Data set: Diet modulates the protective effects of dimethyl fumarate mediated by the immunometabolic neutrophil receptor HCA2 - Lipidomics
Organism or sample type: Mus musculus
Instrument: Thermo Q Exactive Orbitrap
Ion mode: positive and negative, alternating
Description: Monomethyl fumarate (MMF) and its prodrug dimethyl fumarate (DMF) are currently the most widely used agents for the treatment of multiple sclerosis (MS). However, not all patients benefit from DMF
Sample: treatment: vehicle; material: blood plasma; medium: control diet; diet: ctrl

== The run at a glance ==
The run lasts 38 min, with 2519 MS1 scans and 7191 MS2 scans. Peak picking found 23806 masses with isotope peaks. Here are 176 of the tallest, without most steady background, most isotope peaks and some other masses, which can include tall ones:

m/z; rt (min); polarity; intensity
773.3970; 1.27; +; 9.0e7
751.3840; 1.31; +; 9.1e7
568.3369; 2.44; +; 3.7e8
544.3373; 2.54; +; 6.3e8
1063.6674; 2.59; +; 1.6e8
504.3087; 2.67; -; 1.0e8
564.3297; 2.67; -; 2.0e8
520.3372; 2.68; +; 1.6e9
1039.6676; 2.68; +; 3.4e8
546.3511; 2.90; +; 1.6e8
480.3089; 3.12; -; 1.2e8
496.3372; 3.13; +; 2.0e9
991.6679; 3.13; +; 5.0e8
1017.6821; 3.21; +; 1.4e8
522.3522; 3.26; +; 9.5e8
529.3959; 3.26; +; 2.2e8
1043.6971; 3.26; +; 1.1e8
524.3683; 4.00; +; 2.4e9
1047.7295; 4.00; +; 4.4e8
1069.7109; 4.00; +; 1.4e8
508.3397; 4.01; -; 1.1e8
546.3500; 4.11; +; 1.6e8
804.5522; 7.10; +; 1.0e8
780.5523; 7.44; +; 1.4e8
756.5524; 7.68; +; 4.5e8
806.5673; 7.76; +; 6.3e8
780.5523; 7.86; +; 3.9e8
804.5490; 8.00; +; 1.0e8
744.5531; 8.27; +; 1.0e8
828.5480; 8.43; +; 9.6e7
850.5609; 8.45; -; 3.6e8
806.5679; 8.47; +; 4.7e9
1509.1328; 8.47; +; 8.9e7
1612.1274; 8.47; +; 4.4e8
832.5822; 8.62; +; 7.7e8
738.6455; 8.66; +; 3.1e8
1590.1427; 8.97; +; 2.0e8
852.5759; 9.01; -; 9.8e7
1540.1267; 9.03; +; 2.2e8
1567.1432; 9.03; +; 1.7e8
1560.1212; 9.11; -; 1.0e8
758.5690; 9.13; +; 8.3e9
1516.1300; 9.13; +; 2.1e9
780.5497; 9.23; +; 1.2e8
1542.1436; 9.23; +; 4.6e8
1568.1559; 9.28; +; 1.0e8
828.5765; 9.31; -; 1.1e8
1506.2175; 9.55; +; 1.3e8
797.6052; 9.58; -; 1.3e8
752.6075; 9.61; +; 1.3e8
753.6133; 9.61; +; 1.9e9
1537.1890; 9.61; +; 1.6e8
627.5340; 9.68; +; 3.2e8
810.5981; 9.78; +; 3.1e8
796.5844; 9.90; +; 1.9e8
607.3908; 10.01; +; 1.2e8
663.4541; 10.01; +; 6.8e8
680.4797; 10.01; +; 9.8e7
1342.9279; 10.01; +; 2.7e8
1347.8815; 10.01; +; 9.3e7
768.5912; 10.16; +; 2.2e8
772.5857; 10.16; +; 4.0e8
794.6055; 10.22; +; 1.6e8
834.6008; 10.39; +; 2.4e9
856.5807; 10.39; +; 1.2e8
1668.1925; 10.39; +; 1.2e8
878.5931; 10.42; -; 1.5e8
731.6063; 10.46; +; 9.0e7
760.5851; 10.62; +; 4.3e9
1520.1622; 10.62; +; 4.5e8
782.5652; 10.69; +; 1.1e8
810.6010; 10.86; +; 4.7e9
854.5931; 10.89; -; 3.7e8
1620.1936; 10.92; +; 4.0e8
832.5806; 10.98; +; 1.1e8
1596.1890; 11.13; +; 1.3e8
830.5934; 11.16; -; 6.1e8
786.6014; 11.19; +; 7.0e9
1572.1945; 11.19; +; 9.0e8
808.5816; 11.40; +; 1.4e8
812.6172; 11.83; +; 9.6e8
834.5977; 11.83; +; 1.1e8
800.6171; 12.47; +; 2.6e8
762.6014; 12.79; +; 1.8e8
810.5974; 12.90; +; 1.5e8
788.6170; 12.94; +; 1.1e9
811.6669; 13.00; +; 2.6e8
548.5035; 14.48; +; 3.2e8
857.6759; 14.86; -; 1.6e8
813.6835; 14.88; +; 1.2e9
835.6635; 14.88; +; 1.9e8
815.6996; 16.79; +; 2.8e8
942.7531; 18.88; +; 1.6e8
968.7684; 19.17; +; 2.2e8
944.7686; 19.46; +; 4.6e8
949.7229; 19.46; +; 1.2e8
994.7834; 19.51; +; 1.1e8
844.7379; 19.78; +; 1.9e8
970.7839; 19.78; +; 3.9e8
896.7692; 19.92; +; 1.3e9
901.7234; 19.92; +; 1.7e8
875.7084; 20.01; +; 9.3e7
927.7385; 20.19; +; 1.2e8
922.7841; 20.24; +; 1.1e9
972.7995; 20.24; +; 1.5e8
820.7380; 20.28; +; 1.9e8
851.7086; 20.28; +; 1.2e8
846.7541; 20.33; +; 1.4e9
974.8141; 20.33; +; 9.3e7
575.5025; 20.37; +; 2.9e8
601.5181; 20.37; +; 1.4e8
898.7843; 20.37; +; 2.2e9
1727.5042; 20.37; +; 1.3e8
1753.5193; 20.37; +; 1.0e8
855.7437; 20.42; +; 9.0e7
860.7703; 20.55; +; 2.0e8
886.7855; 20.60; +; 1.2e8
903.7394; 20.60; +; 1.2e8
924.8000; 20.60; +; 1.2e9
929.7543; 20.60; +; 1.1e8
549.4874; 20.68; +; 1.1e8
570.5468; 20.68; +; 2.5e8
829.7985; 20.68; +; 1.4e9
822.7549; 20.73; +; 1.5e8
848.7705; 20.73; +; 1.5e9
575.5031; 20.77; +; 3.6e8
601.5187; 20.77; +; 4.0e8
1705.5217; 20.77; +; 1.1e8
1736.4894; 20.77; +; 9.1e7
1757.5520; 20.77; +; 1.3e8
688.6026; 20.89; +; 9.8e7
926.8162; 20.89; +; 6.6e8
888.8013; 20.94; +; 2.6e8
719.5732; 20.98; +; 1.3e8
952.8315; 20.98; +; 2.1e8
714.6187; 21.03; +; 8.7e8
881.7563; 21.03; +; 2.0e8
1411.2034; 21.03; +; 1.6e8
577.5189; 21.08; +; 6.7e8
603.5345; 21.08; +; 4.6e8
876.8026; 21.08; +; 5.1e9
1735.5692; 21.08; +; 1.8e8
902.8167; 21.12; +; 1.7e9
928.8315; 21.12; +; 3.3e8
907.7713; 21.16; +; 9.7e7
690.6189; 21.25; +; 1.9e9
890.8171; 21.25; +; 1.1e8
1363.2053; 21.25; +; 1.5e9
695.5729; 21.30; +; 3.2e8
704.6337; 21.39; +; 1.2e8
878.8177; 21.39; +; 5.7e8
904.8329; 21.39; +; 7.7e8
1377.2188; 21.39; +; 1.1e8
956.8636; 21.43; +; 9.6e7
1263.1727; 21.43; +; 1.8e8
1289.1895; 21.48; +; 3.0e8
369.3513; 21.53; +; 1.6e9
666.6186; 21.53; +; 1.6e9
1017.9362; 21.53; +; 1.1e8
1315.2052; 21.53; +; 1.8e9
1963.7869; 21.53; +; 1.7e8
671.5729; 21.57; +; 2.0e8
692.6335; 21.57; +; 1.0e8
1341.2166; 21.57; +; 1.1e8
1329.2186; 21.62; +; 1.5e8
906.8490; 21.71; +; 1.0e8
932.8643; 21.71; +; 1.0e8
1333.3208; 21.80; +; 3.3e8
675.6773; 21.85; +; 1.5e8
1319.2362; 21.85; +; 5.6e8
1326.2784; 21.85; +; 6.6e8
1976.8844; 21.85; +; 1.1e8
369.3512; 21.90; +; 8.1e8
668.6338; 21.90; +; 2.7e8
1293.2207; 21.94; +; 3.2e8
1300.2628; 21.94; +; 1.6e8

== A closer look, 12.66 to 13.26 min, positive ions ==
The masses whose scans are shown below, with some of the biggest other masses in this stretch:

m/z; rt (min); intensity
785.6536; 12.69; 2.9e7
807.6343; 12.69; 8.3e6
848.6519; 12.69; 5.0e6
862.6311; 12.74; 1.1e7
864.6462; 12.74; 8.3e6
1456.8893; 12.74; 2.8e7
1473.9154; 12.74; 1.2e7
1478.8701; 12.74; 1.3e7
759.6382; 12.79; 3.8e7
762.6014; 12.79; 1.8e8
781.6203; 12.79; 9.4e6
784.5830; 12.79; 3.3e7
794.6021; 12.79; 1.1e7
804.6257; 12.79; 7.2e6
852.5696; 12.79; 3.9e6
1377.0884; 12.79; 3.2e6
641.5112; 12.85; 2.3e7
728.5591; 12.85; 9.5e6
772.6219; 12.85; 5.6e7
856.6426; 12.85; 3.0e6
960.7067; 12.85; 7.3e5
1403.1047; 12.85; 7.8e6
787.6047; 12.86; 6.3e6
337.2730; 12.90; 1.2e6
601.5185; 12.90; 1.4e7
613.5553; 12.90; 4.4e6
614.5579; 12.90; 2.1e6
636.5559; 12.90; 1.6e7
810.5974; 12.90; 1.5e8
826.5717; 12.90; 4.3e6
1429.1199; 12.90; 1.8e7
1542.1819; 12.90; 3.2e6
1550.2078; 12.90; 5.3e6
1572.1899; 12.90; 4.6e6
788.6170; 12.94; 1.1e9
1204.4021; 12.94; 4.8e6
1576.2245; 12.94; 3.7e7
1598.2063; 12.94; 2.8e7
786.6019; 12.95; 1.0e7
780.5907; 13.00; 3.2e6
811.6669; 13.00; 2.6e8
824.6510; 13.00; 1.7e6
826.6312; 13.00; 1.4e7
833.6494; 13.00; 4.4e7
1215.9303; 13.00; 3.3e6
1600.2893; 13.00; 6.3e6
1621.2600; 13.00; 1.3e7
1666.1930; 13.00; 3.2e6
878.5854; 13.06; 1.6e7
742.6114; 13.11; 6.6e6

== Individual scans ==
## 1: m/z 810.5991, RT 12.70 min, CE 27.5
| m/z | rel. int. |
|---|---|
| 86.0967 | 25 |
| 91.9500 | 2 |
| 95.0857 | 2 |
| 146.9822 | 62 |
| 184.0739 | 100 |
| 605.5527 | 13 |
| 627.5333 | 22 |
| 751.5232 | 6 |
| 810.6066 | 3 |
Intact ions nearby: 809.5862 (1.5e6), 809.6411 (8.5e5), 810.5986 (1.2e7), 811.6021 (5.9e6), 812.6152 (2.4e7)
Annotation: Tentatively the lipid PC 38:4 (C46H84NO8P, [M+H]+). The call may need more than this one scan.
Peak assignments:
86.0967: C5H12N+
184.0739: C5H15NO4P+
605.5527: C39H73O4+
810.6066: C46H85NO8P+ (precursor)

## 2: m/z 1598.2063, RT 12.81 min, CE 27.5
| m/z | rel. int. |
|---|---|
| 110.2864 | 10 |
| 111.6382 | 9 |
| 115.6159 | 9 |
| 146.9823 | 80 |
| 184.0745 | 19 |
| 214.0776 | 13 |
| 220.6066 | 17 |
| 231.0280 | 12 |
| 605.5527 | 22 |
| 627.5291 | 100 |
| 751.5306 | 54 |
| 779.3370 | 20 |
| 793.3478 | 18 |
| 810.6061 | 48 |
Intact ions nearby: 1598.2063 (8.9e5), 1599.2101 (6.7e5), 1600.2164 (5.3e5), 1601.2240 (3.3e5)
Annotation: The ion is C88H172N2NaO16P2+. This ion alone may not settle the call. Much of the strong signal is not assigned to this ion.

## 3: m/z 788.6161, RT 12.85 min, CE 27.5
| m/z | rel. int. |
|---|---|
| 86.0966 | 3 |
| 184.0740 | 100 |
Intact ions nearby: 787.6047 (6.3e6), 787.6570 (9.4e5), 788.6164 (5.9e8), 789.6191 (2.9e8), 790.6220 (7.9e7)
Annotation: Ion C44H87NO8P+, likely [M+H]+ of C44H86NO8P; structure open. Class: Glycerophospholipids.
Peak assignments:
184.0740: C5H15NO4P+

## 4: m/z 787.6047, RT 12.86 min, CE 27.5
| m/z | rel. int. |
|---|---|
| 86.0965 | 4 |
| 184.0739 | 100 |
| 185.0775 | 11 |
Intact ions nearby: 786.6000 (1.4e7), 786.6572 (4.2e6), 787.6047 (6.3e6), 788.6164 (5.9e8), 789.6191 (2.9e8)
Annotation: The ion is C44H85NO8P+. The selected precursor is its M+1 isotope peak.

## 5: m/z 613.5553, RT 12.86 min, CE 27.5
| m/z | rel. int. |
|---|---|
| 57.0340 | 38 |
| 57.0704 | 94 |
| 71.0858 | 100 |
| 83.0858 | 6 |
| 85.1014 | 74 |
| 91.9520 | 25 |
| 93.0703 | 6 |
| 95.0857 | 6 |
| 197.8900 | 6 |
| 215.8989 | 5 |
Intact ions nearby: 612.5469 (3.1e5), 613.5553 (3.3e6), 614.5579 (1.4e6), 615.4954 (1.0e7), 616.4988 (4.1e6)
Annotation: Tentative formulas, best first: C41H73O3+ 0.85. Top candidate: [M+H]+ of C41H72O3. Under C41H73O3+: fragments: 95.0857 C7H11+, 93.0703 C7H9+, 85.1014 C6H13+, 83.0858 C6H11+, 71.0858 C5H11+, 57.0704 C4H9+, 57.0340 C3H5O+.

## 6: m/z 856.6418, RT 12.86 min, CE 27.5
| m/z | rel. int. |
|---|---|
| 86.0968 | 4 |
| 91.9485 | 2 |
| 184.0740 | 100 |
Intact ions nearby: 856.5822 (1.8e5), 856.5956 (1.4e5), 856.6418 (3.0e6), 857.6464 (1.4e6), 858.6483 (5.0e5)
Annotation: Tentatively the lipid PC 40:3;O (C48H90NO9P, [M+H]+).
Peak assignments:
86.0968: C5H12N+
184.0740: C5H15NO4P+

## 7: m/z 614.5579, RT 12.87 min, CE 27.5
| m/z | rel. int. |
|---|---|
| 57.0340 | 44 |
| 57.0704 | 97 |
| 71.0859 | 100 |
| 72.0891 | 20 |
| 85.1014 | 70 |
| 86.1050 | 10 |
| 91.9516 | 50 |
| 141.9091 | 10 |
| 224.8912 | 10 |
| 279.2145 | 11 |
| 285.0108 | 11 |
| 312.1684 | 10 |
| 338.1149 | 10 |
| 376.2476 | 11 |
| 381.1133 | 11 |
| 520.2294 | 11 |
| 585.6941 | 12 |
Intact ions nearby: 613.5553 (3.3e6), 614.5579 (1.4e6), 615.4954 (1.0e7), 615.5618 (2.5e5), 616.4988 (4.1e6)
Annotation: By mass alone: 85.1014 C6H13+, 71.0859 C5H11+, 57.0704 C4H9+, 57.0340 C3H5O+.

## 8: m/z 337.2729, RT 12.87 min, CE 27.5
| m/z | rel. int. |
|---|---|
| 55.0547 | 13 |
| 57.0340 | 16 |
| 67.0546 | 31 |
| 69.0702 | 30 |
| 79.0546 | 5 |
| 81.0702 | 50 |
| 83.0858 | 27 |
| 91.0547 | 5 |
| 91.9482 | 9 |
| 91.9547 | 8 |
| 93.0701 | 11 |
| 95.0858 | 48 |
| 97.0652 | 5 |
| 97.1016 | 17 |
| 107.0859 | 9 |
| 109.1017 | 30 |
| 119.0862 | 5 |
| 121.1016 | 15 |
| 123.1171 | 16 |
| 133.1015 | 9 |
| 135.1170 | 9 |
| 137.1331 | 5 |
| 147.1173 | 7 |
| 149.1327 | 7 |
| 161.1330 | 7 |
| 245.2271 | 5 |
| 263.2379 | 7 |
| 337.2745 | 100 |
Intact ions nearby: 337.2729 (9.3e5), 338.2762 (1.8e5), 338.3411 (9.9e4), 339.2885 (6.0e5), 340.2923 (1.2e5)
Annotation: The ion is C21H37O3+.
Peak assignments:
55.0547: C4H7+
57.0340: C3H5O+
67.0546: C5H7+
69.0702: C5H9+
79.0546: C6H7+
81.0702: C6H9+
83.0858: C6H11+
91.0547: C7H7+
93.0701: C7H9+
95.0858: C7H11+
97.0652: C6H9O+
97.1016: C7H13+
107.0859: C8H11+
109.1017: C8H13+
119.0862: C9H11+
121.1016: C9H13+
123.1171: C9H15+
133.1015: C10H13+
135.1170: C10H15+
137.1331: C10H17+
147.1173: C11H15+
149.1327: C11H17+
161.1330: C12H17+
245.2271: C18H29+ (loss of C3H8O3)
263.2379: C18H31O+ (loss of C3H6O2)
337.2745: C21H37O3+ (precursor)

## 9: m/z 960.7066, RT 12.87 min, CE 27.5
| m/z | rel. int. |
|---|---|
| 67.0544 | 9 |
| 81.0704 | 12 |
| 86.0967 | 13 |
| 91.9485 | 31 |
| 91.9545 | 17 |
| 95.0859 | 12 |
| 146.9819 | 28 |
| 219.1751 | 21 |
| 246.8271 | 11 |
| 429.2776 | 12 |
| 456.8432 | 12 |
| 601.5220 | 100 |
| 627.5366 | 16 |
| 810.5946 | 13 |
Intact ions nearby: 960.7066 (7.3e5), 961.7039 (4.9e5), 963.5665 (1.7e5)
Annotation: By mass alone: 95.0859 C7H11+, 86.0967 C5H12N+, 81.0704 C6H9+, 67.0544 C5H7+.

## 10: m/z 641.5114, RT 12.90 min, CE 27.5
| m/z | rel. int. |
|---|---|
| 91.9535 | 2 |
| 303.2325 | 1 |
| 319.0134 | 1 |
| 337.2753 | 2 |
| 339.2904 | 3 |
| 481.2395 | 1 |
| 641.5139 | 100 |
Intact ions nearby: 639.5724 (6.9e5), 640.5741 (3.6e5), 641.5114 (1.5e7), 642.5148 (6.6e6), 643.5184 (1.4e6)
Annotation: Ion C39H70NaO5+, likely [M+Na]+ of C39H70O5; structure open. This scan alone may not settle the call.
Peak assignments:
337.2753: C21H37O3+
641.5139: C39H70NaO5+ (precursor)

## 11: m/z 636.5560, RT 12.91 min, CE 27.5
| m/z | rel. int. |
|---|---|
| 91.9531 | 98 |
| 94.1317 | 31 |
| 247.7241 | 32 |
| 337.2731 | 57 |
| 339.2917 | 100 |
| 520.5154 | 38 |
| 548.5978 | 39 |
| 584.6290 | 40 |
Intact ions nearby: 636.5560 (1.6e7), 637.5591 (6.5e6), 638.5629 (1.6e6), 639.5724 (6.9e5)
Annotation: Appears at about the same time as scan 10, and the two masses fit one molecule, C39H70O5, as [M+Na]+ there and [M+NH4]+ here. So this ion is probably C39H74NO5+.

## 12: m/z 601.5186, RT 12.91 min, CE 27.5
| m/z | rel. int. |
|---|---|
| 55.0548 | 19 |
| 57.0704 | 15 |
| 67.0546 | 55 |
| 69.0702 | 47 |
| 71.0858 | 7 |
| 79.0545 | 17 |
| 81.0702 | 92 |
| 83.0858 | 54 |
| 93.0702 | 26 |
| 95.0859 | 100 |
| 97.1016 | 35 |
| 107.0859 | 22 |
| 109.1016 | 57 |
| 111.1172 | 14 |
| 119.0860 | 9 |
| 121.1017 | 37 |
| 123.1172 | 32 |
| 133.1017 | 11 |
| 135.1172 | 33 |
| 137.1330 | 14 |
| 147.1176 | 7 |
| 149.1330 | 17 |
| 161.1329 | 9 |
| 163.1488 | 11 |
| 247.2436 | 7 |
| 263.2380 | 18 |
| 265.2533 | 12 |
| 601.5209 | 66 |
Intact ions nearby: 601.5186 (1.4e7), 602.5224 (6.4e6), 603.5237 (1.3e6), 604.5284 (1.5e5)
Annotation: Ion C39H69O4+, likely [M+H-H2O]+ of C39H70O5; structure open.
Peak assignments:
55.0548: C4H7+
57.0704: C4H9+
67.0546: C5H7+
69.0702: C5H9+
71.0858: C5H11+
79.0545: C6H7+
81.0702: C6H9+
83.0858: C6H11+
93.0702: C7H9+
95.0859: C7H11+
97.1016: C7H13+
107.0859: C8H11+
109.1016: C8H13+
111.1172: C8H15+
119.0860: C9H11+
121.1017: C9H13+
123.1172: C9H15+
133.1017: C10H13+
135.1172: C10H15+
137.1330: C10H17+
147.1176: C11H15+
149.1330: C11H17+
161.1329: C12H17+
163.1488: C12H19+
247.2436: C18H31+
263.2380: C18H31O+
265.2533: C18H33O+
601.5209: C39H69O4+ (precursor)

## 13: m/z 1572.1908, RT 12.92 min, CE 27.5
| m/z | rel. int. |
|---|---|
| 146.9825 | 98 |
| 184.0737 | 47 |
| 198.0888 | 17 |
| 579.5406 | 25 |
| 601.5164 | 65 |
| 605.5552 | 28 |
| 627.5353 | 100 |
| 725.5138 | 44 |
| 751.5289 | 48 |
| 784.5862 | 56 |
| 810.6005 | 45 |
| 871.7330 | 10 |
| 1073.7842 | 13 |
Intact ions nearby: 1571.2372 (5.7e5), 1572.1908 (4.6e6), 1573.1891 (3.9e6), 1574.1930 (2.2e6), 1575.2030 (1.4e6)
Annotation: The ion is C88H169N2O16P2+. This ion alone may not settle the call. Much of the strong signal is not assigned to this ion.

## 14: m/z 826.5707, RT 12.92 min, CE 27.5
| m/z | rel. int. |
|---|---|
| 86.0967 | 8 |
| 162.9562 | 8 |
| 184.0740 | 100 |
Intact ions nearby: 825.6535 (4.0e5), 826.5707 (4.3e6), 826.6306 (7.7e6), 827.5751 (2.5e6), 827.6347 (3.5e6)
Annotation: Comes out with scan 3, and the two masses fit one molecule, C44H86NO8P, as [M+H]+ there and [M+K]+ here. [M+K]+ of PC 36:1, C44H86NO8P. This ion alone may not settle the call.
Peak assignments:
86.0967: C5H12N+
162.9562: C2H5KO4P+

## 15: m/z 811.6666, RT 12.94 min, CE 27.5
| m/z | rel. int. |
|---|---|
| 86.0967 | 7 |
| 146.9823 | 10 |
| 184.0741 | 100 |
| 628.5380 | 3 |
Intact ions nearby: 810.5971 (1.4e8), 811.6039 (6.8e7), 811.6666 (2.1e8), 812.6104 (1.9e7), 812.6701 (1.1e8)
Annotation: [M+H]+ of SM 42:3;O2, C47H91N2O6P.
Peak assignments:
86.0967: C5H12N+
184.0741: C5H15NO4P+

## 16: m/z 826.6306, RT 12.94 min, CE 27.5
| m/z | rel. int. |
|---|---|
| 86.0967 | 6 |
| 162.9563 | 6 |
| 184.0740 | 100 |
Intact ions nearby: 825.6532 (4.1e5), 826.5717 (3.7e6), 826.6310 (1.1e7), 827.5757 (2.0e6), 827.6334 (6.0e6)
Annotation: The ion is C47H89NO8P+. Class: Glycerophospholipids.
Peak assignments:
86.0967: C5H12N+
184.0740: C5H15NO4P+

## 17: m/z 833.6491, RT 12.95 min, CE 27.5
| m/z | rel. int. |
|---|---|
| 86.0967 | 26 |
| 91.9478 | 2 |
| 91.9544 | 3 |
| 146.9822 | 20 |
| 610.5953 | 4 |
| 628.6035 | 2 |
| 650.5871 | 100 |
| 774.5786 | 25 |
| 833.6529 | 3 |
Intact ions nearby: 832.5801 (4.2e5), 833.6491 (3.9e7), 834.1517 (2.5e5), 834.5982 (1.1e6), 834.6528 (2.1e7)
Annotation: Appears at about the same time as scan 15, and together they fit one molecule, C47H91N2O6P, as [M+H]+ there and [M+Na]+ here. That would make the ion C47H91N2NaO6P+.
Peak assignments:
86.0967: C5H12N+
146.9822: C2H5NaO4P+
774.5786: C44H82NNaO6P+ (loss of C3H9N)
833.6529: C47H91N2NaO6P+ (precursor)

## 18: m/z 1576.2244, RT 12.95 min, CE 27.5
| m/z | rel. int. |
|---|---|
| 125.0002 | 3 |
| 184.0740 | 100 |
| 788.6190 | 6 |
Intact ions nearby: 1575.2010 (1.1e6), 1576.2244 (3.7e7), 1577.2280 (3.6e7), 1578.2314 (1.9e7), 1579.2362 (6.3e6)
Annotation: Appears at about the same time as scan 14, and the two masses fit one molecule, C44H86NO8P, as [M+K]+ there and [2M+H]+ here. [2M+H]+ of PC 36:1, C44H86NO8P. This ion alone may not settle the call.
Peak assignments:
184.0740: C5H15NO4P+

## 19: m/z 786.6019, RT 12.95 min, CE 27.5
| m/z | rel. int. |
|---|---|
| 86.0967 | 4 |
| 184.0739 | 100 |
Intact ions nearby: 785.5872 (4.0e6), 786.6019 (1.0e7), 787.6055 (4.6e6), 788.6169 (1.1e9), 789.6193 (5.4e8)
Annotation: Fragments are those of a phosphatidylcholine. Mass fits PC 36:2, C44H84NO8P, as [M+H]+.
Peak assignments:
86.0967: C5H12N+
184.0739: C5H15NO4P+

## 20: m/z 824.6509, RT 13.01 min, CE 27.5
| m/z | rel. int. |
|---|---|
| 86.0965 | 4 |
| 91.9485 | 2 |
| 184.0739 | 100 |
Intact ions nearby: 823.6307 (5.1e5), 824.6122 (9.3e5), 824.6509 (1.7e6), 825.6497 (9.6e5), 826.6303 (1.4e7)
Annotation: [M+H]+ of PC O-40:4, C48H90NO7P (rule-based lipid annotation). Only the total of carbons and double bonds is known.
Peak assignments:
86.0965: C5H12N+
184.0739: C5H15NO4P+

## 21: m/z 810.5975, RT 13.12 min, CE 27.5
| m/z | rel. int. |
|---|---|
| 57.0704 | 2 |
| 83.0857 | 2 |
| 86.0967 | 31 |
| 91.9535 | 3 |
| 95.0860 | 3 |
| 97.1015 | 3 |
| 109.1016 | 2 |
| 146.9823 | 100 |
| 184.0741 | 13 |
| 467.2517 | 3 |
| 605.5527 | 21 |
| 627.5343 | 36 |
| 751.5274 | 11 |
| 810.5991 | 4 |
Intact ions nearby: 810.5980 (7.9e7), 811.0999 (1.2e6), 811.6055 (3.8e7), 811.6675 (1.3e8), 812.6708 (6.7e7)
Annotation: Elutes with scan 14, and the two masses fit one molecule, C44H86NO8P, as [M+K]+ there and [M+Na]+ here. [M+Na]+ of PC 36:1, C44H86NO8P. This ion alone may not settle the call.
Peak assignments:
86.0967: C5H12N+
146.9823: C2H5NaO4P+
751.5274: C41H77NaO8P+ (loss of C3H9N)
810.5991: C44H86NNaO8P+ (precursor)

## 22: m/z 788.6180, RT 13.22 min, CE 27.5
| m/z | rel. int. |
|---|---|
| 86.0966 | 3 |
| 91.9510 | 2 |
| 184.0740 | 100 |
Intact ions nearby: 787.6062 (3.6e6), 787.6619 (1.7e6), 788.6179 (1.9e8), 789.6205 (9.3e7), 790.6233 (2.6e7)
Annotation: This mass peaks at the same time as that of scan 14, and the two masses fit one molecule, C44H86NO8P, as [M+K]+ there and [M+H]+ here. So this ion is probably C44H87NO8P+.
Peak assignments:
184.0740: C5H15NO4P+

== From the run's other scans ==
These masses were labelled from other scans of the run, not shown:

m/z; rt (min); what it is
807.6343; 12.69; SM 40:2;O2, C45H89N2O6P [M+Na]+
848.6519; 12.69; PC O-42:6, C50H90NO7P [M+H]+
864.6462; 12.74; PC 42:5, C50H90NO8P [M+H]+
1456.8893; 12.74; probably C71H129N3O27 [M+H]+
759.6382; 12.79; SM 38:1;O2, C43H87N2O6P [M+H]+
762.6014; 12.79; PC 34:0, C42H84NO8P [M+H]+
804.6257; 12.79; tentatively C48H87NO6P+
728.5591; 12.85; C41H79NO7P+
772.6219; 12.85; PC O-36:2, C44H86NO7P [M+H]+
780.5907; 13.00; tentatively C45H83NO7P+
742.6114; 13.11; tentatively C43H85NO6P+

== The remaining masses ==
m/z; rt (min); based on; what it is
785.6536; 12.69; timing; probably [M+H]+ of the molecule that gives 807.6343 (SM 40:2;O2)
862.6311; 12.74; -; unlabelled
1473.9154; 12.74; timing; probably [M+NH4]+ of the molecule that gives 1456.8893 (C71H129N3O27)
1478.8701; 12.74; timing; probably [M+Na]+ of the molecule that gives 1456.8893 (C71H129N3O27)
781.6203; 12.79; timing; probably [M+Na]+ of the molecule that gives 759.6382 (SM 38:1;O2)
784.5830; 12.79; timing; probably [M+Na]+ of the molecule that gives 762.6014 (PC 34:0)
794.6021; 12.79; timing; probably [M+Na]+ of the molecule that gives 772.6219 (PC O-36:2)
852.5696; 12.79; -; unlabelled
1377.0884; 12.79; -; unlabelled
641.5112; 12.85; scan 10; probably C39H70O5 [M+Na]+
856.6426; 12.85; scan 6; tentatively PC 40:3;O, C48H90NO9P [M+H]+
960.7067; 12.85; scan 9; unlabelled
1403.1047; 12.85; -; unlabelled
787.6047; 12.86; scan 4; perhaps an isotope peak of C44H85NO8P+
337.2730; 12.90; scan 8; C21H37O3+
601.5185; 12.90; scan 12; probably C39H70O5 [M+H-H2O]+
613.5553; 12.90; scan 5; unlabelled
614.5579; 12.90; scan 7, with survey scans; probably an isotope peak of 613.5553
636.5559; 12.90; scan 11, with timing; probably [M+NH4]+ of the molecule that gives 641.5112 (C39H70O5)
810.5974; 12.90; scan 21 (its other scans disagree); likely PC 36:1, C44H86NO8P [M+Na]+
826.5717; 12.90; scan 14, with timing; probably [M+K]+ of the molecule that gives 810.5974 (likely PC 36:1)
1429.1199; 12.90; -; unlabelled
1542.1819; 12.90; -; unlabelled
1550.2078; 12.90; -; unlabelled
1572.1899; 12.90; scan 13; probably C88H169N2O16P2+ (the spectrum may be mixed)
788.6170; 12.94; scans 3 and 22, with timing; probably [M+H]+ of the molecule that gives 810.5974 (likely PC 36:1)
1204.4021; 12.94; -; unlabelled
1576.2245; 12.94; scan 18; likely PC 36:1, C44H86NO8P [2M+H]+
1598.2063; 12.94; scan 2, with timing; probably [2M+Na]+ of the molecule that gives 810.5974 (likely PC 36:1)
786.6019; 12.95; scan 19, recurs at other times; PC 36:2, C44H84NO8P [M+H]+ (perhaps background, or a peak's tail)
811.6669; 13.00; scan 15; SM 42:3;O2, C47H91N2O6P [M+H]+
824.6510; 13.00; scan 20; PC O-40:4, C48H90NO7P [M+H]+
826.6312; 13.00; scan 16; C47H89NO8P+
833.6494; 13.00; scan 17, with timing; probably [M+Na]+ of the molecule that gives 811.6669 (SM 42:3;O2)
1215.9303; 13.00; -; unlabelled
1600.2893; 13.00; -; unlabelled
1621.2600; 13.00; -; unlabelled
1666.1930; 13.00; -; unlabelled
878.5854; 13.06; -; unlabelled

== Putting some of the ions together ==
- At 12.69 min, 2 masses probably come from one molecule, SM 40:2;O2 (C45H89N2O6P): 807.6343 [M+Na]+ and 785.6536 [M+H]+.
- At 12.74 min, 3 masses probably come from one molecule, C71H129N3O27: 1456.8893 [M+H]+, 1478.8701 [M+Na]+ and 1473.9154 [M+NH4]+.
- At 12.79 min, 2 masses probably come from one molecule, PC 34:0 (C42H84NO8P): 762.6014 [M+H]+ and 784.5830 [M+Na]+.
- At 12.79 min, 2 masses probably come from one molecule, SM 38:1;O2 (C43H87N2O6P): 759.6382 [M+H]+ and 781.6203 [M+Na]+.
- At 12.85 min, 2 masses probably come from one molecule, PC O-36:2 (C44H86NO7P): 772.6219 [M+H]+ and 794.6021 [M+Na]+.
- At 12.85 min, 2 masses probably come from one molecule, C39H70O5: 641.5112 [M+Na]+ and 636.5559 [M+NH4]+.
- At 12.90 min, 4 masses probably come from one molecule, likely PC 36:1 (C44H86NO8P): 810.5974 [M+Na]+, 788.6170 [M+H]+, 826.5717 [M+K]+ and 1598.2063 [2M+Na]+.
- At 13.00 min, 2 masses probably come from one molecule, SM 42:3;O2 (C47H91N2O6P): 811.6669 [M+H]+ and 833.6494 [M+Na]+.